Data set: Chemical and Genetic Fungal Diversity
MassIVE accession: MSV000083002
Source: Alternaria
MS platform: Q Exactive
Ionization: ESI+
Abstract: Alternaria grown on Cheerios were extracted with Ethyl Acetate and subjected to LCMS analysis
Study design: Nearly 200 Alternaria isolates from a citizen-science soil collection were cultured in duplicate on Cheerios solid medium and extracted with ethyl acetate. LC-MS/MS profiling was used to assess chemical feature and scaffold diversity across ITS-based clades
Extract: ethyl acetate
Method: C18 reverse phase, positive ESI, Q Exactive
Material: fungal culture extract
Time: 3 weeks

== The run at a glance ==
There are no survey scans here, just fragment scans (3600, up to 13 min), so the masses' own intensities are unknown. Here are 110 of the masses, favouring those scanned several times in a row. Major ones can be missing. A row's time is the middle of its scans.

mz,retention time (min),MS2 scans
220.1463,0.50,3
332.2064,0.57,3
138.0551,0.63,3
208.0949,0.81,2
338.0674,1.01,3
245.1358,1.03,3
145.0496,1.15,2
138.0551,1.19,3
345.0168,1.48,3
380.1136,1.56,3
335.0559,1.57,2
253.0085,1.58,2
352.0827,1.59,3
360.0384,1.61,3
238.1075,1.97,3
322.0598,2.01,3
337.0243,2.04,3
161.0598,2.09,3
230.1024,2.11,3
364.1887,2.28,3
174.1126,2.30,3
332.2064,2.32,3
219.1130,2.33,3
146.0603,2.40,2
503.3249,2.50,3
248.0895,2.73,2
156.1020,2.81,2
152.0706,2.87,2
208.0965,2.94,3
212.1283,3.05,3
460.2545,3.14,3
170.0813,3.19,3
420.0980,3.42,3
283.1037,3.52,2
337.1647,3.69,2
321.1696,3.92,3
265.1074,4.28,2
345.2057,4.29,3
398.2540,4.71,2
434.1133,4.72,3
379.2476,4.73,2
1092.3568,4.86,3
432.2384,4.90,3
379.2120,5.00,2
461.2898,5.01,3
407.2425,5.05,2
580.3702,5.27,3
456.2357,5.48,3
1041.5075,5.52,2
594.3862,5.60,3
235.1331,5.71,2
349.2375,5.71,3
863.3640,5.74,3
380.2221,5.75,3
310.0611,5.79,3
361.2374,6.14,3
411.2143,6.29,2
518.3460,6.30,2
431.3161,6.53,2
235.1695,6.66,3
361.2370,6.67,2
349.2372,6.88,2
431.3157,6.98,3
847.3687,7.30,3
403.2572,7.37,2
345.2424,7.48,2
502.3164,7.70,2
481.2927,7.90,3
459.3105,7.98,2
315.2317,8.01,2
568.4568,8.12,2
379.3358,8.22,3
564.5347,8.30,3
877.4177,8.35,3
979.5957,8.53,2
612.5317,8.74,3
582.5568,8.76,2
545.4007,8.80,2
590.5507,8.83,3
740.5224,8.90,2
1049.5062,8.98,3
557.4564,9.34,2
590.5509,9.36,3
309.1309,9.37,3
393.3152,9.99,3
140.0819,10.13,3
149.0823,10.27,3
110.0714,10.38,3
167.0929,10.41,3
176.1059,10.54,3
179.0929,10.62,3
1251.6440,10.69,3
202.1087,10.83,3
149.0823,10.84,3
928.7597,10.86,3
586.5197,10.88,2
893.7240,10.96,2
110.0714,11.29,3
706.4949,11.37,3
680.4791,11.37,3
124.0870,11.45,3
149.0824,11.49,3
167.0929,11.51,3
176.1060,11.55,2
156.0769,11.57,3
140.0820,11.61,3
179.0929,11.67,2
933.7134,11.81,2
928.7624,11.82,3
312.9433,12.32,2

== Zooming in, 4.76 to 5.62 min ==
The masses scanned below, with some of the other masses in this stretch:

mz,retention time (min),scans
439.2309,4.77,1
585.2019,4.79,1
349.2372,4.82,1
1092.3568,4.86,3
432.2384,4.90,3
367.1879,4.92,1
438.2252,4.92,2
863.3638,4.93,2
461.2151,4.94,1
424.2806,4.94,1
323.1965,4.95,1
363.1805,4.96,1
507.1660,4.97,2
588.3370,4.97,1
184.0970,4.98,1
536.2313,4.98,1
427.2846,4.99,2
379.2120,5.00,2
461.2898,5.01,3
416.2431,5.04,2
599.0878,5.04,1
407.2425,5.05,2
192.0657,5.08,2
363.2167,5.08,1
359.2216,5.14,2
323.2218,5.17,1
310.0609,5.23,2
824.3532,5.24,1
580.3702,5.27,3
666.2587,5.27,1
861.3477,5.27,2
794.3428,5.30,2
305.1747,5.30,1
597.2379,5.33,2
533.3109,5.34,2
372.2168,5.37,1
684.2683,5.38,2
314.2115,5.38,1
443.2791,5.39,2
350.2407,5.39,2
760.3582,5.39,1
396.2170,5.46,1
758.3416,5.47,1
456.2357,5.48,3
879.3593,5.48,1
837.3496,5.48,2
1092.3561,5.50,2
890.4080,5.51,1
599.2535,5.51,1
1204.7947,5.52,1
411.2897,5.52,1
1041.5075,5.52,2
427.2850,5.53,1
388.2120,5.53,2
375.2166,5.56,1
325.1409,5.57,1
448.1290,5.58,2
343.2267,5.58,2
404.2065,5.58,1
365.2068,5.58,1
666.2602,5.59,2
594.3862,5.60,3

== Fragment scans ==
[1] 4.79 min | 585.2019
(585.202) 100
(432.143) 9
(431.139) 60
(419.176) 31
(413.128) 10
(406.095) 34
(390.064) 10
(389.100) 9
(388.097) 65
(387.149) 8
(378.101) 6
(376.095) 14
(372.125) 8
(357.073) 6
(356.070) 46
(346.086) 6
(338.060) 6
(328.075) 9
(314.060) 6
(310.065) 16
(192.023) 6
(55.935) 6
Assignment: Ion C26H27F2N8O6+; neutral C26H26F2N8O6, RDBE 17; structure open.

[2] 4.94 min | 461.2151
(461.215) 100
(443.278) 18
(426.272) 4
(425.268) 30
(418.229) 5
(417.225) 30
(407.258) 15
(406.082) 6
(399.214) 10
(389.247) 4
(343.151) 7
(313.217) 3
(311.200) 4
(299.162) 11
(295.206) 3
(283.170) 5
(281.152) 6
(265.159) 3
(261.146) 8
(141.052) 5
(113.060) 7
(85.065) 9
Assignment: C23H34NaO8+; most likely C23H34O8 as [M+Na]+. No structure assigned. Confidence 0.98.
Peak formulas, by exact mass: m/z 461.215 precursor; m/z 417.225 C22H34NaO6+; m/z 399.214 C22H32NaO5+; m/z 343.151 C18H24NaO5+; m/z 313.217 C21H29O2+; m/z 311.200 C21H27O2+; m/z 299.162 C17H24NaO3+; m/z 295.206 C21H27O+; m/z 283.170 C19H23O2+; m/z 281.152 C17H22NaO2+; m/z 261.146 C14H22NaO3+; m/z 141.052 C5H10NaO3+; m/z 113.060 C6H9O2+; m/z 85.065 C5H9O+
Chance of each structure for C23H34O8 [M+Na]+: Ascospiroketal B, CC(CC=CC=CC1CCC2(CC3OC(=O)C(C)(CO)C3O2)O1)OC(=O)C(C)C(C)O (0.09); Ascospiroketal A, CC(CC=CC=CC1CCC2(CC3OCC(C)(C(=O)O)C3O2)O1)OC(=O)C(C)C(C)O (0.07); something else (0.84)

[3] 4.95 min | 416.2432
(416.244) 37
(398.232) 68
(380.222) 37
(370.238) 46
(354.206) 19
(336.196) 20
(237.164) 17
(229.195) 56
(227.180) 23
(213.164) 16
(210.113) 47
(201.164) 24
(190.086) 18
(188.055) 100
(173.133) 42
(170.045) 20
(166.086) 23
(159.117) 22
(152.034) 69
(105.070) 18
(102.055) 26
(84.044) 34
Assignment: C24H34NO5+; most likely C24H33NO5 as [M+H]+. No structure assigned. Confidence 0.99.
Peak formulas, by exact mass: m/z 416.244 precursor; m/z 398.232 C24H32NO4+; m/z 380.222 C24H30NO3+; m/z 370.238 C23H32NO3+; m/z 354.206 C22H28NO3+; m/z 336.196 C22H26NO2+; m/z 237.164 C18H21+; m/z 229.195 C17H25+; m/z 227.180 C17H23+; m/z 213.164 C16H21+; m/z 210.113 C11H16NO3+; m/z 201.164 C15H21+; m/z 190.086 C11H12NO2+; m/z 188.055 C7H10NO5+; m/z 173.133 C13H17+; m/z 170.045 C7H8NO4+; m/z 166.086 C9H12NO2+; m/z 159.117 C12H15+; m/z 152.034 C7H6NO3+; m/z 105.070 C8H9+; m/z 102.055 C4H8NO2+; m/z 84.044 C4H6NO+

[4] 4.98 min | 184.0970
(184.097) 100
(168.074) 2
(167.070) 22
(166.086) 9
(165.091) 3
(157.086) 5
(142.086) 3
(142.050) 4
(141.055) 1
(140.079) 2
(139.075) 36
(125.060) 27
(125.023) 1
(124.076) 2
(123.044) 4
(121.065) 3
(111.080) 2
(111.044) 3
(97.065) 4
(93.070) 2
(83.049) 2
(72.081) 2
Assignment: C9H14NO3+; most likely C9H13NO3 as [M+H]+. No structure assigned. Confidence 0.92.
Peak formulas, by exact mass: m/z 184.097 precursor; m/z 167.070 C9H11O3+; m/z 166.086 C9H12NO2+; m/z 157.086 C8H13O3+; m/z 142.086 C7H12NO2+; m/z 142.050 C6H8NO3+; m/z 139.075 C8H11O2+; m/z 125.060 C7H9O2+; m/z 125.023 C6H5O3+; m/z 124.076 C7H10NO+; m/z 123.044 C7H7O2+; m/z 121.065 C8H9O+; m/z 111.080 C7H11O+; m/z 111.044 C6H7O2+; m/z 97.065 C6H9O+; m/z 93.070 C7H9+; m/z 83.049 C5H7O+; m/z 72.081 C4H10N+
Chance of each structure for C9H13NO3 [M+H]+: 3-Aipta, CC(=O)C1=C(O)C(C(C)C)NC1=O (0.15); something else (0.85)

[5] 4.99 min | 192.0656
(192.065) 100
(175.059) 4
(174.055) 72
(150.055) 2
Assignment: Composition C10H10NO3+; not identified further. Confidence 1.00.
Peak formulas, by exact mass: m/z 192.065 precursor; m/z 174.055 C10H8NO2+

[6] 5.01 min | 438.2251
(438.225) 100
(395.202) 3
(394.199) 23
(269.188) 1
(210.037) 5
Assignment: C24H33NNaO5+; most likely C24H33NO5 as [M+Na]+. No structure assigned. Confidence 0.96.
Peak formulas, by exact mass: m/z 438.225 precursor; m/z 394.199 C22H29NNaO4+; m/z 210.037 C7H9NNaO5+

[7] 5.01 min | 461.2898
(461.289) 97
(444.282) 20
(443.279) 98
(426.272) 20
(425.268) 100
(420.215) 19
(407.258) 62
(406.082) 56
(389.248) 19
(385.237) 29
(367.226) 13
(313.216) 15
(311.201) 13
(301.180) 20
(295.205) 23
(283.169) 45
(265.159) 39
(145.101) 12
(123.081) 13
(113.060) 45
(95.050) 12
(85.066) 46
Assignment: Composition C27H41O6+; not identified further. Confidence 0.98.
Peak formulas, by exact mass: m/z 461.289 precursor; m/z 443.279 C27H39O5+; m/z 425.268 C27H37O4+; m/z 407.258 C27H35O3+; m/z 389.248 C27H33O2+; m/z 385.237 C24H33O4+; m/z 367.226 C24H31O3+; m/z 313.216 C21H29O2+; m/z 311.201 C21H27O2+; m/z 301.180 C19H25O3+; m/z 295.205 C21H27O+; m/z 283.169 C19H23O2+; m/z 145.101 C11H13+; m/z 123.081 C8H11O+; m/z 113.060 C6H9O2+

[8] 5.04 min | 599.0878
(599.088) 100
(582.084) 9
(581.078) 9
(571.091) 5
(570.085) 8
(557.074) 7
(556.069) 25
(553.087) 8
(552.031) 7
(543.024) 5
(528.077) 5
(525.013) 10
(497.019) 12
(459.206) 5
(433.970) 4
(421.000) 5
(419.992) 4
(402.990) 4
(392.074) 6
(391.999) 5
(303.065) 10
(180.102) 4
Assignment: Ion C19H17F2N10O9S+; neutral C19H16F2N10O9S, RDBE 16; structure open.
Peak formulas, by exact mass: m/z 599.088 precursor; m/z 582.084 C19H16F2N10O8S+•; m/z 581.078 C19H15F2N10O8S+; m/z 571.091 C18H17F2N10O8S+; m/z 570.085 C18H16F2N10O8S+•; m/z 543.024 C15H9F2N10O9S+; m/z 528.077 C18H16F2N7O8S+; m/z 525.013 C15H7F2N10O8S+; m/z 497.019 C14H7F2N10O7S+

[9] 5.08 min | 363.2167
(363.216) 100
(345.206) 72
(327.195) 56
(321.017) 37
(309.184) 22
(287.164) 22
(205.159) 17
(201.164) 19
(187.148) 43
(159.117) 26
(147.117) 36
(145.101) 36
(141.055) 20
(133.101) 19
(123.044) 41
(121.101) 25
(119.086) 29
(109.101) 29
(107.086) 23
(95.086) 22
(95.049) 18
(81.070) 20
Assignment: Composition C21H31O5+; not identified further. Confidence 1.00.
Peak formulas, by exact mass: m/z 363.216 precursor; m/z 345.206 C21H29O4+; m/z 327.195 C21H27O3+; m/z 309.184 C21H25O2+; m/z 287.164 C18H23O3+; m/z 205.159 C14H21O+; m/z 201.164 C15H21+; m/z 187.148 C14H19+; m/z 159.117 C12H15+; m/z 147.117 C11H15+; m/z 145.101 C11H13+; m/z 141.055 C7H9O3+; m/z 133.101 C10H13+; m/z 123.044 C7H7O2+; m/z 121.101 C9H13+; m/z 119.086 C9H11+; m/z 109.101 C8H13+; m/z 107.086 C8H11+; m/z 95.086 C7H11+; m/z 95.049 C6H7O+; m/z 81.070 C6H9+

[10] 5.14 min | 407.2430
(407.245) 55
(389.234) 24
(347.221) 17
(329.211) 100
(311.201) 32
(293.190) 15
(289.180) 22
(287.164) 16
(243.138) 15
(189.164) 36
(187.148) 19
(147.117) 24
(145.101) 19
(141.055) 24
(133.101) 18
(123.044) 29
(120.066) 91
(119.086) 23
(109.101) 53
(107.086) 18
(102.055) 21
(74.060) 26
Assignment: C23H35O6+; most likely C23H34O6 as [M+H]+. No structure assigned. Confidence 0.97.
Peak formulas, by exact mass: m/z 407.245 precursor; m/z 389.234 C23H33O5+; m/z 347.221 C21H31O4+; m/z 329.211 C21H29O3+; m/z 311.201 C21H27O2+; m/z 293.190 C21H25O+; m/z 289.180 C18H25O3+; m/z 287.164 C18H23O3+; m/z 243.138 C16H19O2+; m/z 189.164 C14H21+; m/z 187.148 C14H19+; m/z 147.117 C11H15+; m/z 145.101 C11H13+; m/z 141.055 C7H9O3+; m/z 133.101 C10H13+; m/z 123.044 C7H7O2+; m/z 119.086 C9H11+; m/z 109.101 C8H13+; m/z 107.086 C8H11+

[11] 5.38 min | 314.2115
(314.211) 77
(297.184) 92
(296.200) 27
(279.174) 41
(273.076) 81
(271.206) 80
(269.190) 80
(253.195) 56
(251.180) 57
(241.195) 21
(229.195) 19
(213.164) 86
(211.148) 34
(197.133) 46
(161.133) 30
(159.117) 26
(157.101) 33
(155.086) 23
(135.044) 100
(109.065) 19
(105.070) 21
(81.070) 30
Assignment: Best ion formula, uncertain: C20H28NO2+. Confidence 0.61.
Peak formulas, by exact mass: m/z 314.211 precursor; m/z 297.184 C20H25O2+; m/z 296.200 C20H26NO+; m/z 279.174 C20H23O+; m/z 271.206 C19H27O+; m/z 269.190 C19H25O+; m/z 253.195 C19H25+; m/z 251.180 C19H23+; m/z 241.195 C18H25+; m/z 229.195 C17H25+; m/z 213.164 C16H21+; m/z 211.148 C16H19+; m/z 197.133 C15H17+; m/z 161.133 C12H17+; m/z 159.117 C12H15+; m/z 157.101 C12H13+; m/z 155.086 C12H11+; m/z 135.044 C8H7O2+; m/z 109.065 C7H9O+; m/z 105.070 C8H9+; m/z 81.070 C6H9+

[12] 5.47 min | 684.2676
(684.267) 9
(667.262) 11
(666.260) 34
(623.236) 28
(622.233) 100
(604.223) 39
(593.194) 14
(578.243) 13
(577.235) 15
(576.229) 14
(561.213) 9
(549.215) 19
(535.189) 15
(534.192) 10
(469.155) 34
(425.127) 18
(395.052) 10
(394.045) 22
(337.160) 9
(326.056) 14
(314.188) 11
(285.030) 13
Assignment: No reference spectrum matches. Ranked ion formulas (unconfirmed): C39H39N3NaO7+, score 0.23.

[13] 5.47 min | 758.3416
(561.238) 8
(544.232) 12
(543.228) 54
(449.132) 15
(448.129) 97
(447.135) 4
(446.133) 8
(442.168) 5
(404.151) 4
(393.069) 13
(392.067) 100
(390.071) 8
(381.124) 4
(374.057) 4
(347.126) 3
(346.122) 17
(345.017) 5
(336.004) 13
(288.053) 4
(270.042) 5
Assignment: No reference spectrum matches. Ranked ion formulas (unconfirmed): C43H49N3NaO8+, score 0.08.

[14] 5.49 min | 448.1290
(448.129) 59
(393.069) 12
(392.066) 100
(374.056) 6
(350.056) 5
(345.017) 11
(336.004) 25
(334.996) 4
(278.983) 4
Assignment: Reads as metal adduct ion. Confidence 0.50.

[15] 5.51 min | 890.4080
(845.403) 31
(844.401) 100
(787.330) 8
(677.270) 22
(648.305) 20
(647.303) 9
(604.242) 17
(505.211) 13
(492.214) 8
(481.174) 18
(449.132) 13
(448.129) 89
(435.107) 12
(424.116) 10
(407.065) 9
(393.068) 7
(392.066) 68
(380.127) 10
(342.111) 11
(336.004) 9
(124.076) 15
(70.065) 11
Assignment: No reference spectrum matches. No formula scored well. Fragments with one fitting formula: 124.076 C7H10NO+, 70.065 C4H8N+.

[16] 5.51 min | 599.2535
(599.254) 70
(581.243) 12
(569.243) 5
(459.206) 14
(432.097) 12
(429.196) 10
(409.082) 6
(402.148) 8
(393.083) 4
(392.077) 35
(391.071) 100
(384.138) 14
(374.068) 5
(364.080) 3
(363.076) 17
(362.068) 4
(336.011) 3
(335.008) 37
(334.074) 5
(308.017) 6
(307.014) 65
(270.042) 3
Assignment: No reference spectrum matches. Ranked ion formulas (unconfirmed): C30H39N4O7S+, score 0.30. Losses from the precursor: H2O to 581.243.

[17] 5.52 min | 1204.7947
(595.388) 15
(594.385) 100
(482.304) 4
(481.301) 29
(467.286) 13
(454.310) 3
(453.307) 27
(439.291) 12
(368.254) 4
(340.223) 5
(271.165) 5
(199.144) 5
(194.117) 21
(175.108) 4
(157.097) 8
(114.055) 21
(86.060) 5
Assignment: C60H106N11O14+; most likely C30H51N5O7 as [2M+NH4]+. No structure assigned. This ion alone may not settle the call. Confidence 0.71.
Peak formulas, by exact mass: m/z 340.223 C17H30N3O4+; m/z 271.165 C13H23N2O4+; m/z 199.144 C10H19N2O2+; m/z 194.117 C11H16NO2+; m/z 157.097 C7H13N2O2+; m/z 114.055 C5H8NO2+; m/z 86.060 C4H8NO+

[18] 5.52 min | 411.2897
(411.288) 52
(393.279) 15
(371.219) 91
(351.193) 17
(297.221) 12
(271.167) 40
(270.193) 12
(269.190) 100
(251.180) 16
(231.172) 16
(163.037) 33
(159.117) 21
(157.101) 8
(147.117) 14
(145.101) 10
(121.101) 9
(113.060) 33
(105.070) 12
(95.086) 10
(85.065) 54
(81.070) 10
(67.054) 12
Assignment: Best ion formula, uncertain: C27H39O3+. Confidence 0.76.
Peak formulas, by exact mass: m/z 411.288 precursor; m/z 393.279 C27H37O2+; m/z 297.221 C21H29O+; m/z 269.190 C19H25O+; m/z 251.180 C19H23+; m/z 159.117 C12H15+; m/z 157.101 C12H13+; m/z 147.117 C11H15+; m/z 145.101 C11H13+; m/z 121.101 C9H13+; m/z 113.060 C6H9O2+; m/z 105.070 C8H9+; m/z 95.086 C7H11+; m/z 85.065 C5H9O+; m/z 81.070 C6H9+; m/z 67.054 C5H7+

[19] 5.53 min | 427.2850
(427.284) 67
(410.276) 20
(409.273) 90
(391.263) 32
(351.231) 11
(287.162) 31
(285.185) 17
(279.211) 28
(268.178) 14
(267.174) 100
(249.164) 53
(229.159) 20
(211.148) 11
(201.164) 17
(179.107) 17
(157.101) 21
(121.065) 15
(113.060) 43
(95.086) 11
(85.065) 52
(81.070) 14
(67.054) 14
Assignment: Composition C27H39O4+; not identified further. This scan alone may not settle the call. Confidence 0.97.
Peak formulas, by exact mass: m/z 427.284 precursor; m/z 409.273 C27H37O3+; m/z 391.263 C27H35O2+; m/z 351.231 C24H31O2+; m/z 285.185 C19H25O2+; m/z 279.211 C21H27+; m/z 267.174 C19H23O+; m/z 249.164 C19H21+; m/z 229.159 C16H21O+; m/z 211.148 C16H19+; m/z 201.164 C15H21+; m/z 179.107 C11H15O2+; m/z 157.101 C12H13+; m/z 121.065 C8H9O+; m/z 113.060 C6H9O2+; m/z 95.086 C7H11+; m/z 85.065 C5H9O+; m/z 81.070 C6H9+; m/z 67.054 C5H7+

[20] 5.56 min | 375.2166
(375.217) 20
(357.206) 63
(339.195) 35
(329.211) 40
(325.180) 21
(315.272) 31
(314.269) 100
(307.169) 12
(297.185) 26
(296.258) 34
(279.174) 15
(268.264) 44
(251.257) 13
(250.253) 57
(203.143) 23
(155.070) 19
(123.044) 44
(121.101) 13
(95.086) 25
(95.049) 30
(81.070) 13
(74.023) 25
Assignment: C22H31O5+; most likely C22H30O5 as [M+H]+. No structure assigned. Confidence 0.92. Likely class: Prenol lipids.
Peak formulas, by exact mass: m/z 375.217 precursor; m/z 357.206 C22H29O4+; m/z 339.195 C22H27O3+; m/z 329.211 C21H29O3+; m/z 325.180 C21H25O3+; m/z 307.169 C21H23O2+; m/z 297.185 C20H25O2+; m/z 279.174 C20H23O+; m/z 203.143 C14H19O+; m/z 155.070 C8H11O3+; m/z 123.044 C7H7O2+; m/z 121.101 C9H13+; m/z 95.086 C7H11+; m/z 95.049 C6H7O+; m/z 81.070 C6H9+

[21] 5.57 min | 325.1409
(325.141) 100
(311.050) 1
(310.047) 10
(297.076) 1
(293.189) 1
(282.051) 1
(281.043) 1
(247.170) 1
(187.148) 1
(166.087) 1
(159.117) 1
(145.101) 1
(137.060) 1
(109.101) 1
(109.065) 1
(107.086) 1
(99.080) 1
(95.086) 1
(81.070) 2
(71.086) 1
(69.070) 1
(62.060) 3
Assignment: Composition C18H22NaO4+; not identified further. This ion alone may not settle the call.

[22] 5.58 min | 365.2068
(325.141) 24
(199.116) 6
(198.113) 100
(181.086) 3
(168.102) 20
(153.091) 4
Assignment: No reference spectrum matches. Ranked ion formulas (unconfirmed): C19H29N2O5+, score 0.15.

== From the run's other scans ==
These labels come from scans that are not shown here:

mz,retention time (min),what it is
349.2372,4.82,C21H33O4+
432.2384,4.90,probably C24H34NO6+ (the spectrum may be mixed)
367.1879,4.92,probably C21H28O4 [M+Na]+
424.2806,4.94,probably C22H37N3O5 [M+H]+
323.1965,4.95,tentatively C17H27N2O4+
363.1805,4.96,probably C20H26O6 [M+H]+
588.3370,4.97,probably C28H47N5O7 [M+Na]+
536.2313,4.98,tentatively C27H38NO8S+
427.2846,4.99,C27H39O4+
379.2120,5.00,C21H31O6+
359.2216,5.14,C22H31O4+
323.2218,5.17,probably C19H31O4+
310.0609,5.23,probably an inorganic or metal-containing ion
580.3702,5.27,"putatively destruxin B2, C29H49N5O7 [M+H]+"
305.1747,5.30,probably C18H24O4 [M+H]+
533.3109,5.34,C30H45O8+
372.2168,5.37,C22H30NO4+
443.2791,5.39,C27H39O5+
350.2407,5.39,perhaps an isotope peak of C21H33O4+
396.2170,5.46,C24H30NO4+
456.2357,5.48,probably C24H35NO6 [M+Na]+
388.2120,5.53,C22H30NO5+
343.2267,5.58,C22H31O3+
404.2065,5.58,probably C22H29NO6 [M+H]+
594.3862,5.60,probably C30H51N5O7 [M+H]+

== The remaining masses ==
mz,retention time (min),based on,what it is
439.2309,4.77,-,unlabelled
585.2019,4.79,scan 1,C26H27F2N8O6+
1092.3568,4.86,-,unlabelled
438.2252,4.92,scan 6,probably C24H33NO5 [M+Na]+
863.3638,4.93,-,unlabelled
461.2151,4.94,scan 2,probably C23H34O8 [M+Na]+
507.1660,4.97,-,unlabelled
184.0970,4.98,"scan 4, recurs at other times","probably C9H13NO3 [M+H]+ (perhaps background, or a peak's tail)"
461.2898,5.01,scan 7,C27H41O6+
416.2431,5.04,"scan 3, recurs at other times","probably C24H33NO5 [M+H]+ (perhaps background, or a peak's tail)"
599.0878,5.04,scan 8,C19H17F2N10O9S+
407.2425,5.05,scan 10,probably C23H34O6 [M+H]+
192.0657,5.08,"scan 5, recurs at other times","C10H10NO3+ (perhaps background, or a peak's tail)"
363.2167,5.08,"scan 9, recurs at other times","C21H31O5+ (perhaps background, or a peak's tail)"
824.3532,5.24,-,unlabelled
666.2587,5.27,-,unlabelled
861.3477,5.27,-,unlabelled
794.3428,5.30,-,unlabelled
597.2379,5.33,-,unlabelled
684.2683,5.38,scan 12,unlabelled
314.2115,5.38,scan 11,tentatively C20H28NO2+
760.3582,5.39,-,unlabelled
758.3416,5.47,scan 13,unlabelled
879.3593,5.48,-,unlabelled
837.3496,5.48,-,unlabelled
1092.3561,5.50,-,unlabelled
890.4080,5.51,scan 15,unlabelled
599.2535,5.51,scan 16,unlabelled
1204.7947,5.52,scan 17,probably C30H51N5O7 [2M+NH4]+
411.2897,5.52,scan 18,tentatively C27H39O3+
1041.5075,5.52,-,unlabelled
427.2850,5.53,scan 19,probably C27H39O4+
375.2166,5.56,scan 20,probably C22H30O5 [M+H]+
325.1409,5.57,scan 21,probably C18H22NaO4+
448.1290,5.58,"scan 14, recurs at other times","probably a metal adduct ion (perhaps background, or a peak's tail)"
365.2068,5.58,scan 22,unlabelled
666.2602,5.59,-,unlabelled